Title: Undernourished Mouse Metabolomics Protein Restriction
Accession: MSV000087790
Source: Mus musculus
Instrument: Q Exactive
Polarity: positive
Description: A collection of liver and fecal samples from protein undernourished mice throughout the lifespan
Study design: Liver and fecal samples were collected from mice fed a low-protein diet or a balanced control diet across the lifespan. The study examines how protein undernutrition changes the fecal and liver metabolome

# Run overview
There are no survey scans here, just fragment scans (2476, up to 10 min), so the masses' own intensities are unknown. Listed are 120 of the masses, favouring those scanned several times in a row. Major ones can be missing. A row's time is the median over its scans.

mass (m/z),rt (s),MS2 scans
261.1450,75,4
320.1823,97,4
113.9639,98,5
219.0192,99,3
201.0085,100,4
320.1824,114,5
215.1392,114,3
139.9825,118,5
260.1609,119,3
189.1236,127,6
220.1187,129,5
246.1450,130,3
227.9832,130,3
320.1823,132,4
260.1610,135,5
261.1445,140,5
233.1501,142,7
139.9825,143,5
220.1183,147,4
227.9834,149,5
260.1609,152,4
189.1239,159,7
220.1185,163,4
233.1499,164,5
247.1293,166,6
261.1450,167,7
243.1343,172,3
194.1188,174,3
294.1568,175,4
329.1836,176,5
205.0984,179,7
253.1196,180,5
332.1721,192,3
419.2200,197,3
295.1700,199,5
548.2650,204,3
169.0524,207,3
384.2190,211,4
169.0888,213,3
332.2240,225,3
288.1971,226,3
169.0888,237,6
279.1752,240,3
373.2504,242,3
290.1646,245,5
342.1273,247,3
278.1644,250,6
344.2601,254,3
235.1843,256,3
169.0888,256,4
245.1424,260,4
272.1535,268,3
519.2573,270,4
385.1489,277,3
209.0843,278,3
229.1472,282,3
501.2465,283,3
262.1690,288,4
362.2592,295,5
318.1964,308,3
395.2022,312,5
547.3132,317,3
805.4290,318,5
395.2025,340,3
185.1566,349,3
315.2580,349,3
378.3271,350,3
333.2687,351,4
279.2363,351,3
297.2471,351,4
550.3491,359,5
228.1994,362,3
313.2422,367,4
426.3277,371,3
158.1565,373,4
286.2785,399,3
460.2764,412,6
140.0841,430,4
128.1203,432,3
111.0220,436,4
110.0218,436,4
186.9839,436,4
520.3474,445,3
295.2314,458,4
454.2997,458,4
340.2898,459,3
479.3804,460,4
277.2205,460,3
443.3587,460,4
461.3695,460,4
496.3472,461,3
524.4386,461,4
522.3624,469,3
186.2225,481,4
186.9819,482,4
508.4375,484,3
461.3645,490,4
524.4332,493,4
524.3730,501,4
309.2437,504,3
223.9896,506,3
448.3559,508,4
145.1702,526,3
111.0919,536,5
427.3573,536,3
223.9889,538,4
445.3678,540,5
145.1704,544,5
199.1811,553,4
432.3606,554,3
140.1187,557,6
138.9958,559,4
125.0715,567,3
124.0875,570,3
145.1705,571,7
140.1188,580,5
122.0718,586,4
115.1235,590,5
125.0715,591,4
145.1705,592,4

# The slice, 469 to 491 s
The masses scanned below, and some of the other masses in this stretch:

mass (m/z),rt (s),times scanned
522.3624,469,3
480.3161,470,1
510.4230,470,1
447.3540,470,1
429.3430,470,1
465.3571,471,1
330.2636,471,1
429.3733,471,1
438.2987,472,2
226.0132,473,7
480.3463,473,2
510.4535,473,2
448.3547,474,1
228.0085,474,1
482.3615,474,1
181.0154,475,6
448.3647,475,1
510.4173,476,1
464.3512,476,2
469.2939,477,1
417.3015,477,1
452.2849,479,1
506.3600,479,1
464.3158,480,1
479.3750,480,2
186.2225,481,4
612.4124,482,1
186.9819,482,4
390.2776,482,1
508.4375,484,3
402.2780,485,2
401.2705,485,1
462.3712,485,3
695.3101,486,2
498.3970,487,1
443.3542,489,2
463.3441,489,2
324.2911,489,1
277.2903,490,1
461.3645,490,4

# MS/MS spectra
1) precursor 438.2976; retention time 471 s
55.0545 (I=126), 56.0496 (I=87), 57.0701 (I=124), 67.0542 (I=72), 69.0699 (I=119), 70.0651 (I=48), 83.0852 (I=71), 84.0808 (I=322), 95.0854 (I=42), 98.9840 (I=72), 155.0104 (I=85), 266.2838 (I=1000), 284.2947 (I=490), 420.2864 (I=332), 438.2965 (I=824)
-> Level 3: C21H44NO6P | [M+H]+ | LPE O-16:1 or isomer. Double-bond position and branching are not determined.
Annotated peaks: 83.0852 = C6H11+; 84.0808 = C5H10N+; 95.0854 = C7H11+; 98.9840 = H4O4P+; 155.0104 = C3H8O5P+; 266.2838 = C18H36N+; 284.2947 = C18H38NO+; 420.2864 = C21H43NO5P+ (H2O lost); 438.2965 = C21H45NO6P+ (precursor)

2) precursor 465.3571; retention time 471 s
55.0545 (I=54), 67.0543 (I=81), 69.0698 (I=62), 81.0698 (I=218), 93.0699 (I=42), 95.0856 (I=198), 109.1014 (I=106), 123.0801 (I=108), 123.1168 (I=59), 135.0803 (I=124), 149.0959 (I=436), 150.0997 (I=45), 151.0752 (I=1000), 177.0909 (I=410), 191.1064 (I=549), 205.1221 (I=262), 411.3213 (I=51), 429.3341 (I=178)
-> C28H49O5+; most likely C28H48O5 as [M+H]+. No structure assigned. Estimated probability 0.92. Class: Prenol lipids.
Annotated peaks: 55.0545 = C4H7+; 67.0543 = C5H7+; 69.0698 = C5H9+; 81.0698 = C6H9+; 93.0699 = C7H9+; 95.0856 = C7H11+; 109.1014 = C8H13+; 123.0801 = C8H11O+; 123.1168 = C9H15+; 135.0803 = C9H11O+; 149.0959 = C10H13O+; 151.0752 = C9H11O2+; 177.0909 = C11H13O2+; 191.1064 = C12H15O2+; 205.1221 = C13H17O2+; 429.3341 = C28H45O3+ (2 H2O lost)
Possible structures for C28H48O5 [M+H]+ (probability): 0.13 Cc1c(O)cc2c(c1C)OC(C)(CCCC(C)CCCC(C)(O)CCC(O)C(C)(C)O)CC2 (in silico); 0.03 Cc1cc(O)c(C)c(CCC(C)(O)CCCC(C)CCCC(C)CCCC(C)C(=O)O)c1O (in silico); 0.84 none of these

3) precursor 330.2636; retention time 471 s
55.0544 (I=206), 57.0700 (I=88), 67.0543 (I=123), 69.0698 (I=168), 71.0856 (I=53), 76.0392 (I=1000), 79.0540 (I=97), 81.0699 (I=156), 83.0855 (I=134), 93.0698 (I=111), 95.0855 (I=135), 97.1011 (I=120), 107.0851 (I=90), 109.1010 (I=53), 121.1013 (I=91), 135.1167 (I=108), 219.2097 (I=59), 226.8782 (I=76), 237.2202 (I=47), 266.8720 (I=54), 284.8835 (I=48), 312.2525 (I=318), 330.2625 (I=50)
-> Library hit: 3-hydroxyhexadecanoyl glycine; C18H35NO4; [M+H]+; CCCCCCCCCCCCCC(O)CC(=O)NCC(=O)O. Chain, branch and double-bond positions are not determined.
Annotated peaks: 55.0544 = C4H7+; 57.0700 = C4H9+; 67.0543 = C5H7+; 69.0698 = C5H9+; 71.0856 = C5H11+; 76.0392 = C2H6NO2+; 79.0540 = C6H7+; 81.0699 = C6H9+; 83.0855 = C6H11+; 93.0698 = C7H9+; 95.0855 = C7H11+; 97.1011 = C7H13+; 107.0851 = C8H11+; 109.1010 = C8H13+; 121.1013 = C9H13+; 135.1167 = C10H15+; 219.2097 = C16H27+; 237.2202 = C16H29O+ (C2H7NO3 lost); 312.2525 = C18H34NO3+ (H2O lost); 330.2625 = C18H36NO4+ (precursor)

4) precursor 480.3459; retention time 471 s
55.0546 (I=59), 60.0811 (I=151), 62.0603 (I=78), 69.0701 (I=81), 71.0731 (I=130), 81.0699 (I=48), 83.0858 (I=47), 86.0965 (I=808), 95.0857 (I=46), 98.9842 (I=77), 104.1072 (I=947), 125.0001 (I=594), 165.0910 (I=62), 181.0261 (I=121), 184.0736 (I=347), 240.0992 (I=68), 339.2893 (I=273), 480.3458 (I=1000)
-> The ion is C24H51NO6P+. Estimated probability 1.00. Class: Glycerophospholipids.
Annotated peaks: 55.0546 = C4H7+; 60.0811 = C3H10N+; 62.0603 = C2H8NO+; 69.0701 = C5H9+; 81.0699 = C6H9+; 83.0858 = C6H11+; 86.0965 = C5H12N+; 95.0857 = C7H11+; 98.9842 = H4O4P+; 104.1072 = C5H14NO+; 125.0001 = C2H6O4P+; 165.0910 = C10H13O2+; 181.0261 = C5H10O5P+; 184.0736 = C5H15NO4P+; 240.0992 = C8H19NO5P+; 339.2893 = C21H39O3+; 480.3458 = C24H51NO6P+ (precursor)

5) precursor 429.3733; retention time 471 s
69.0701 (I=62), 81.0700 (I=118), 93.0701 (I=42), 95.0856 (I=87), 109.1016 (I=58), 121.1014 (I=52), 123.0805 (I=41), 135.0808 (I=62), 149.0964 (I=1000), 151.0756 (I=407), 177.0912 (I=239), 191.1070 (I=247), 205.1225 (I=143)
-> The ion is C29H49O2+. Estimated probability 0.99.
Annotated peaks: 69.0701 = C5H9+; 81.0700 = C6H9+; 93.0701 = C7H9+; 95.0856 = C7H11+; 109.1016 = C8H13+; 121.1014 = C9H13+; 123.0805 = C8H11O+; 135.0808 = C9H11O+; 149.0964 = C10H13O+; 151.0756 = C9H11O2+; 177.0912 = C11H13O2+; 191.1070 = C12H15O2+; 205.1225 = C13H17O2+

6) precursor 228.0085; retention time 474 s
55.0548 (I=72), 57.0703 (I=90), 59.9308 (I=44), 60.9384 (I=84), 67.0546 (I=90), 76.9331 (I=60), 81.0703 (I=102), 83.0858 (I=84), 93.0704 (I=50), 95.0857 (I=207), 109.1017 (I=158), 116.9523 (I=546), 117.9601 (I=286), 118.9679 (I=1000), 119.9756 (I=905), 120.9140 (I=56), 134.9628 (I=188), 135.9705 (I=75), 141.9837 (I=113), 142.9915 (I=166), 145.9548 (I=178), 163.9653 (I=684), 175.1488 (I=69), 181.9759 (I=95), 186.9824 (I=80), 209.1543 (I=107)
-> Likely inorganic or metal-containing ion. Estimated probability 0.80.

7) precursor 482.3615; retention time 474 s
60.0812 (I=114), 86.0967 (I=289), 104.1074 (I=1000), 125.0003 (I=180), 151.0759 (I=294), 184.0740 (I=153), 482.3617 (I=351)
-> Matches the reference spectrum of LPC O-16:0: C24H52NO6P, ion [M+H]+. Branching and the place of the chain on the backbone are not determined.
Annotated peaks: 60.0812 = C3H10N+; 86.0967 = C5H12N+; 104.1074 = C5H14NO+; 125.0003 = C2H6O4P+; 184.0740 = C5H15NO4P+; 482.3617 = C24H53NO6P+ (precursor)

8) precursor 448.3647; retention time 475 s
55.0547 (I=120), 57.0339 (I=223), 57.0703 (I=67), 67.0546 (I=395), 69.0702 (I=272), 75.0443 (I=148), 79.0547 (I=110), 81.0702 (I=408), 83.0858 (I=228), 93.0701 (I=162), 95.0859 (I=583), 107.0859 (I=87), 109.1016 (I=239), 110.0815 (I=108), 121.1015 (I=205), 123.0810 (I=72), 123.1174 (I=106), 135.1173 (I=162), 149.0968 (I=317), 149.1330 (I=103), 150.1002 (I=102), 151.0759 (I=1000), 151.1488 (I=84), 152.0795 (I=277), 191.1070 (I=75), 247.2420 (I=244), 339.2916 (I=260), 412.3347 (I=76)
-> Tentatively Diglyceryl monooleate, CCCCCCCCC=CCCCCCCCC(=O)OCC(O)COCC(O)CO or a related isomer (C24H46O6, [M+NH4]+). Estimated probability 0.52.
Annotated peaks: 55.0547 = C4H7+; 57.0339 = C3H5O+; 57.0703 = C4H9+; 67.0546 = C5H7+; 69.0702 = C5H9+; 75.0443 = C3H7O2+; 79.0547 = C6H7+; 81.0702 = C6H9+; 83.0858 = C6H11+; 93.0701 = C7H9+; 95.0859 = C7H11+; 107.0859 = C8H11+; 109.1016 = C8H13+; 121.1015 = C9H13+; 123.0810 = C8H11O+; 123.1174 = C9H15+; 135.1173 = C10H15+; 149.0968 = C10H13O+; 149.1330 = C11H17+; 151.0759 = C9H11O2+; 151.1488 = C11H19+; 191.1070 = C12H15O2+; 339.2916 = C21H39O3+
Possible structures for C24H46O6 [M+NH4]+ (probability): 0.28 Diglyceryl monooleate, CCCCCCCCC=CCCCCCCCC(=O)OCC(O)COCC(O)CO; 0.09 [2-(2,3-dihydroxypropoxy)-3-hydroxypropyl] octadec-9-enoate, CCCCCCCCC=CCCCCCCCC(=O)OCC(CO)OCC(O)CO; 0.06 CCCCCCCCC=CCCCCCCCC(=O)OC(CO)COCC(O)CO; 0.57 none of these

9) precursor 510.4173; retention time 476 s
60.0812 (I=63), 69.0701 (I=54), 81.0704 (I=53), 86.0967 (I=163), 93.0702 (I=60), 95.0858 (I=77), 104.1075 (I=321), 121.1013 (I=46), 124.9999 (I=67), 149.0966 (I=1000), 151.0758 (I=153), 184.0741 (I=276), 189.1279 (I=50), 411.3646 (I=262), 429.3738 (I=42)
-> Ranked ion formulas (unconfirmed): C30H56NO5+ 0.71. If C30H56NO5+: peaks explained: 429.3738 C29H49O2+, 411.3646 C29H47O+, 189.1279 C13H17O+, 151.0758 C9H11O2+, 149.0966 C10H13O+, 121.1013 C9H13+, 104.1075 C5H14NO+, 95.0858 C7H11+, 93.0702 C7H9+, 86.0967 C5H12N+, 81.0704 C6H9+, 69.0701 C5H9+, 60.0812 C3H10N+. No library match.

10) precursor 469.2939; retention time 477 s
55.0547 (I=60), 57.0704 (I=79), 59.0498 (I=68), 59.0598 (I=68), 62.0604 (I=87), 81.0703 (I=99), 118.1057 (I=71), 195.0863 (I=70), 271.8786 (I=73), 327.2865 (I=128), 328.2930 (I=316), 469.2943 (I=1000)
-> Elutes with scan 8, and together they fit one molecule, C24H46O6, as [M+NH4]+ there and [M+K]+ here. From this scan alone: The ion is C22H46O8P+. A better scan would help confirm this.

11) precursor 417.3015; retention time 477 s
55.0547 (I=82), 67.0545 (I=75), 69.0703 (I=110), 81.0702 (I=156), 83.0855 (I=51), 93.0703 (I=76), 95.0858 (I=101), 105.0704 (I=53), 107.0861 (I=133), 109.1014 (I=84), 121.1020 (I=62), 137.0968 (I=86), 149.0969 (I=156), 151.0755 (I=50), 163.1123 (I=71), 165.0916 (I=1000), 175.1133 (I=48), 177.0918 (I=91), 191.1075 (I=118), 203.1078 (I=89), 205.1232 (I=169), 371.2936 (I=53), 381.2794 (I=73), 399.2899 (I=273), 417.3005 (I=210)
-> The ion is C26H41O4+. Estimated probability 1.00. Class: Prenol lipids.
Annotated peaks: 55.0547 = C4H7+; 67.0545 = C5H7+; 69.0703 = C5H9+; 81.0702 = C6H9+; 83.0855 = C6H11+; 93.0703 = C7H9+; 95.0858 = C7H11+; 105.0704 = C8H9+; 107.0861 = C8H11+; 109.1014 = C8H13+; 121.1020 = C9H13+; 137.0968 = C9H13O+; 149.0969 = C10H13O+; 151.0755 = C9H11O2+; 163.1123 = C11H15O+; 165.0916 = C10H13O2+; 175.1133 = C12H15O+; 177.0918 = C11H13O2+; 191.1075 = C12H15O2+; 203.1078 = C13H15O2+; 205.1232 = C13H17O2+; 371.2936 = C25H39O2+ (CH2O2 lost); 381.2794 = C26H37O2+ (2 H2O lost); 399.2899 = C26H39O3+ (H2O lost); 417.3005 = C26H41O4+ (precursor)

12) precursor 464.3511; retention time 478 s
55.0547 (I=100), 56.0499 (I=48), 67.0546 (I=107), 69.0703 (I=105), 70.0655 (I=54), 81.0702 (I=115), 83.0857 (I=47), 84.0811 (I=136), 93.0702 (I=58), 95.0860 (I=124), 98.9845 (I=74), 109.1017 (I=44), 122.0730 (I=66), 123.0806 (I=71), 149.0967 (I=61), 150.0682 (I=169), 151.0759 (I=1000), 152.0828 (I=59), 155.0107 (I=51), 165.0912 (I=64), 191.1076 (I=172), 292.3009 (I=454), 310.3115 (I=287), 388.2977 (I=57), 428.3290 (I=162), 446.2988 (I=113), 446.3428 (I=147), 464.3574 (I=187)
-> Best ion formula, uncertain: C24H51NO5P+. Another ion of the same compound would help confirm this. Estimated probability 0.61.
Annotated peaks: 55.0547 = C4H7+; 56.0499 = C3H6N+; 67.0546 = C5H7+; 69.0703 = C5H9+; 70.0655 = C4H8N+; 81.0702 = C6H9+; 83.0857 = C6H11+; 84.0811 = C5H10N+; 93.0702 = C7H9+; 95.0860 = C7H11+; 98.9845 = H4O4P+; 109.1017 = C8H13+; 123.0806 = C8H11O+; 149.0967 = C10H13O+; 151.0759 = C9H11O2+; 155.0107 = C3H8O5P+; 165.0912 = C10H13O2+; 191.1076 = C12H15O2+; 292.3009 = C20H38N+; 310.3115 = C20H40NO+; 388.2977 = C21H43NO3P+ (C3H8O2 lost); 428.3290 = C24H47NO3P+ (2 H2O lost); 446.3428 = C24H49NO4P+ (H2O lost)

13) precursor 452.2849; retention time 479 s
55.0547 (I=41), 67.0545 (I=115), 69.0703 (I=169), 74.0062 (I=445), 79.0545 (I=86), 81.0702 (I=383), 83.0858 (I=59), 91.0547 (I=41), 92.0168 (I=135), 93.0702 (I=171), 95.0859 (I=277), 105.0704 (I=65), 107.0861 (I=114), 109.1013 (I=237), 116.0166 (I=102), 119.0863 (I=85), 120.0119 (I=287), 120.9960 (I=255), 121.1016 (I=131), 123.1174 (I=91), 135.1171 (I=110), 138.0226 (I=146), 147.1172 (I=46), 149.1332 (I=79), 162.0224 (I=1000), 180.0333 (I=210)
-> Tentatively CC(=O)NC(CS(=O)CC=C(C)CCC=C(C)CCC=C(C)CCC=C(C)C)C(=O)O (C25H41NO4S, [M+H]+). Estimated probability 0.53.
Annotated peaks: 55.0547 = C4H7+; 67.0545 = C5H7+; 69.0703 = C5H9+; 74.0062 = C2H4NS+; 79.0545 = C6H7+; 81.0702 = C6H9+; 83.0858 = C6H11+; 91.0547 = C7H7+; 92.0168 = C2H6NOS+; 93.0702 = C7H9+; 95.0859 = C7H11+; 105.0704 = C8H9+; 107.0861 = C8H11+; 109.1013 = C8H13+; 116.0166 = C4H6NOS+; 119.0863 = C9H11+; 120.0119 = C3H6NO2S+; 120.9960 = C3H5O3S+; 121.1016 = C9H13+; 123.1174 = C9H15+; 135.1171 = C10H15+; 138.0226 = C3H8NO3S+; 147.1172 = C11H15+; 149.1332 = C11H17+; 162.0224 = C5H8NO3S+; 180.0333 = C5H10NO4S+
Possible structures for C25H41NO4S [M+H]+ (probability): 0.53 CC(=O)NC(CS(=O)CC=C(C)CCC=C(C)CCC=C(C)CCC=C(C)C)C(=O)O; 0.47 none of these

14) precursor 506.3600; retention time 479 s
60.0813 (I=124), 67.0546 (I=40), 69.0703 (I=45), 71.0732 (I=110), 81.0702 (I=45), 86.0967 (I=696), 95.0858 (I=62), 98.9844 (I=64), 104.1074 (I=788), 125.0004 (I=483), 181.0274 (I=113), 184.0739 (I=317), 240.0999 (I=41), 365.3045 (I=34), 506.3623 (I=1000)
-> C26H53NO6P+; most likely C26H52NO6P as [M+H]+. No structure assigned. Estimated probability 0.94. Class: Glycerophospholipids.
Annotated peaks: 60.0813 = C3H10N+; 67.0546 = C5H7+; 69.0703 = C5H9+; 81.0702 = C6H9+; 86.0967 = C5H12N+; 95.0858 = C7H11+; 98.9844 = H4O4P+; 104.1074 = C5H14NO+; 125.0004 = C2H6O4P+; 184.0739 = C5H15NO4P+; 240.0999 = C8H19NO5P+; 365.3045 = C23H41O3+; 506.3623 = C26H53NO6P+ (precursor)

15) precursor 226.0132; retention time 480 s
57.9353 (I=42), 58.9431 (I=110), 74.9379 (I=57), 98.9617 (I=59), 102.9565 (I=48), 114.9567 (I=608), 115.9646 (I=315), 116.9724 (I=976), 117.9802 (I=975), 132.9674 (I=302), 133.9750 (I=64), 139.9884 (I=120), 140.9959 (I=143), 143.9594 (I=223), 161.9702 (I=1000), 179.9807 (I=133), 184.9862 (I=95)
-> Likely inorganic or metal-containing ion. Estimated probability 0.80.

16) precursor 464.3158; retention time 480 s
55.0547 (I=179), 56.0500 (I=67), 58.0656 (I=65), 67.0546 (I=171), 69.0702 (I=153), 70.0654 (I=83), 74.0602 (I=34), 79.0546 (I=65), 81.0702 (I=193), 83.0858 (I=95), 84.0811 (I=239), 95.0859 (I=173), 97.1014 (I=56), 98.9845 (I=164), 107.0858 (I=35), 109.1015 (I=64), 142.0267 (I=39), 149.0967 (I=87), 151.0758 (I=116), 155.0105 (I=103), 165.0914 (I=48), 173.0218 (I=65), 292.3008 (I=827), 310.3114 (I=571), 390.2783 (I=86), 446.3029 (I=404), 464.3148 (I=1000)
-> [M+H]+ of C23H46NO6P. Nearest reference: LPE O-18:2; the fit is partial. The chain is known only by its carbons and double bonds.
Annotated peaks: 70.0654 = C4H8N+; 79.0546 = C6H7+; 81.0702 = C6H9+; 83.0858 = C6H11+; 84.0811 = C5H10N+; 95.0859 = C7H11+; 97.1014 = C7H13+; 98.9845 = H4O4P+; 107.0858 = C8H11+; 109.1015 = C8H13+; 142.0267 = C2H9NO4P+; 155.0105 = C3H8O5P+; 292.3008 = C20H38N+; 310.3114 = C20H40NO+; 390.2783 = C20H41NO4P+ (C3H6O2 lost); 446.3029 = C23H45NO5P+ (H2O lost); 464.3148 = C23H47NO6P+ (precursor)

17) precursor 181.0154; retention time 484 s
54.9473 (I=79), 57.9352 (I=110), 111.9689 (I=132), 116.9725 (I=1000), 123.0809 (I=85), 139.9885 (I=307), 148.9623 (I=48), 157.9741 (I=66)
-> Likely inorganic or metal-containing ion. Estimated probability 0.80.

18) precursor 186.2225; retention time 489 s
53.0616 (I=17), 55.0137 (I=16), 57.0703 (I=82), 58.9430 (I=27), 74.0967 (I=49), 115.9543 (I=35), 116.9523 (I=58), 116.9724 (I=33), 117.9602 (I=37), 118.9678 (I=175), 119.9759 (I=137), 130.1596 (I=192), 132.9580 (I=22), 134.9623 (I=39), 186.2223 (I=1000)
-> The ion is C12H28N+.

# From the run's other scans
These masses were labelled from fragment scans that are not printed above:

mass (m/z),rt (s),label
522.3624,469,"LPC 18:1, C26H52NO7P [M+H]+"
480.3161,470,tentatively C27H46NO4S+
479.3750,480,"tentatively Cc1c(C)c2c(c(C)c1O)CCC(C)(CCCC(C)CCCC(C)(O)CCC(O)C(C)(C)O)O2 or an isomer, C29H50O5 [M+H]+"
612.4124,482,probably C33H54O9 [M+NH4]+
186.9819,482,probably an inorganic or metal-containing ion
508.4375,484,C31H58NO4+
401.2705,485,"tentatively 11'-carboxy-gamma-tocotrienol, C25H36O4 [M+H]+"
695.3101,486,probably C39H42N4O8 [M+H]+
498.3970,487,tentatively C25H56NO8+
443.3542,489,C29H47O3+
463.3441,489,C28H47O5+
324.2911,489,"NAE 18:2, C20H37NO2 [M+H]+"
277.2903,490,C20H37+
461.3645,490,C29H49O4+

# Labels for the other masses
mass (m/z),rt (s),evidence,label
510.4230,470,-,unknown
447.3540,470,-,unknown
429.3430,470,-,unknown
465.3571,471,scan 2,probably C28H48O5 [M+H]+
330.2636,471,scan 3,"putatively 3-hydroxyhexadecanoyl glycine or an isomer, C18H35NO4 [M+H]+"
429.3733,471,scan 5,C29H49O2+
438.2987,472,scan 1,"tentatively LPE O-16:1 or an isomer, C21H44NO6P [M+H]+"
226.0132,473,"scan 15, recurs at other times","probably an inorganic or metal-containing ion (perhaps background, or a peak's tail)"
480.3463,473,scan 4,C24H51NO6P+
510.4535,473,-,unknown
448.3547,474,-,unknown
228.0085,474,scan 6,probably an inorganic or metal-containing ion
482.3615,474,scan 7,"putatively LPC O-16:0, C24H52NO6P [M+H]+"
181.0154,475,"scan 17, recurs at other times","probably an inorganic or metal-containing ion (perhaps background, or a peak's tail)"
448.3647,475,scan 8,"tentatively Diglyceryl monooleate or an isomer, C24H46O6 [M+NH4]+"
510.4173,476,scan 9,unknown
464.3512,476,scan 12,tentatively C24H51NO5P+
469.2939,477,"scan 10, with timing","probably C22H46O8P+, though it may just be [M+K]+ of the molecule that gives 448.3647 (tentatively Diglyceryl monooleate or an isomer)"
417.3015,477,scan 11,C26H41O4+
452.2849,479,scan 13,"tentatively CC(=O)NC(CS(=O)CC=C(C)CCC=C(C)CCC=C(C)CCC=C(C)C)C(=O)O, C25H41NO4S [M+H]+"
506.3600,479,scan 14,probably C26H52NO6P [M+H]+
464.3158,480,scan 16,"tentatively LPE O-18:2 or an isomer, C23H46NO6P [M+H]+"
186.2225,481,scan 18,probably C12H28N+
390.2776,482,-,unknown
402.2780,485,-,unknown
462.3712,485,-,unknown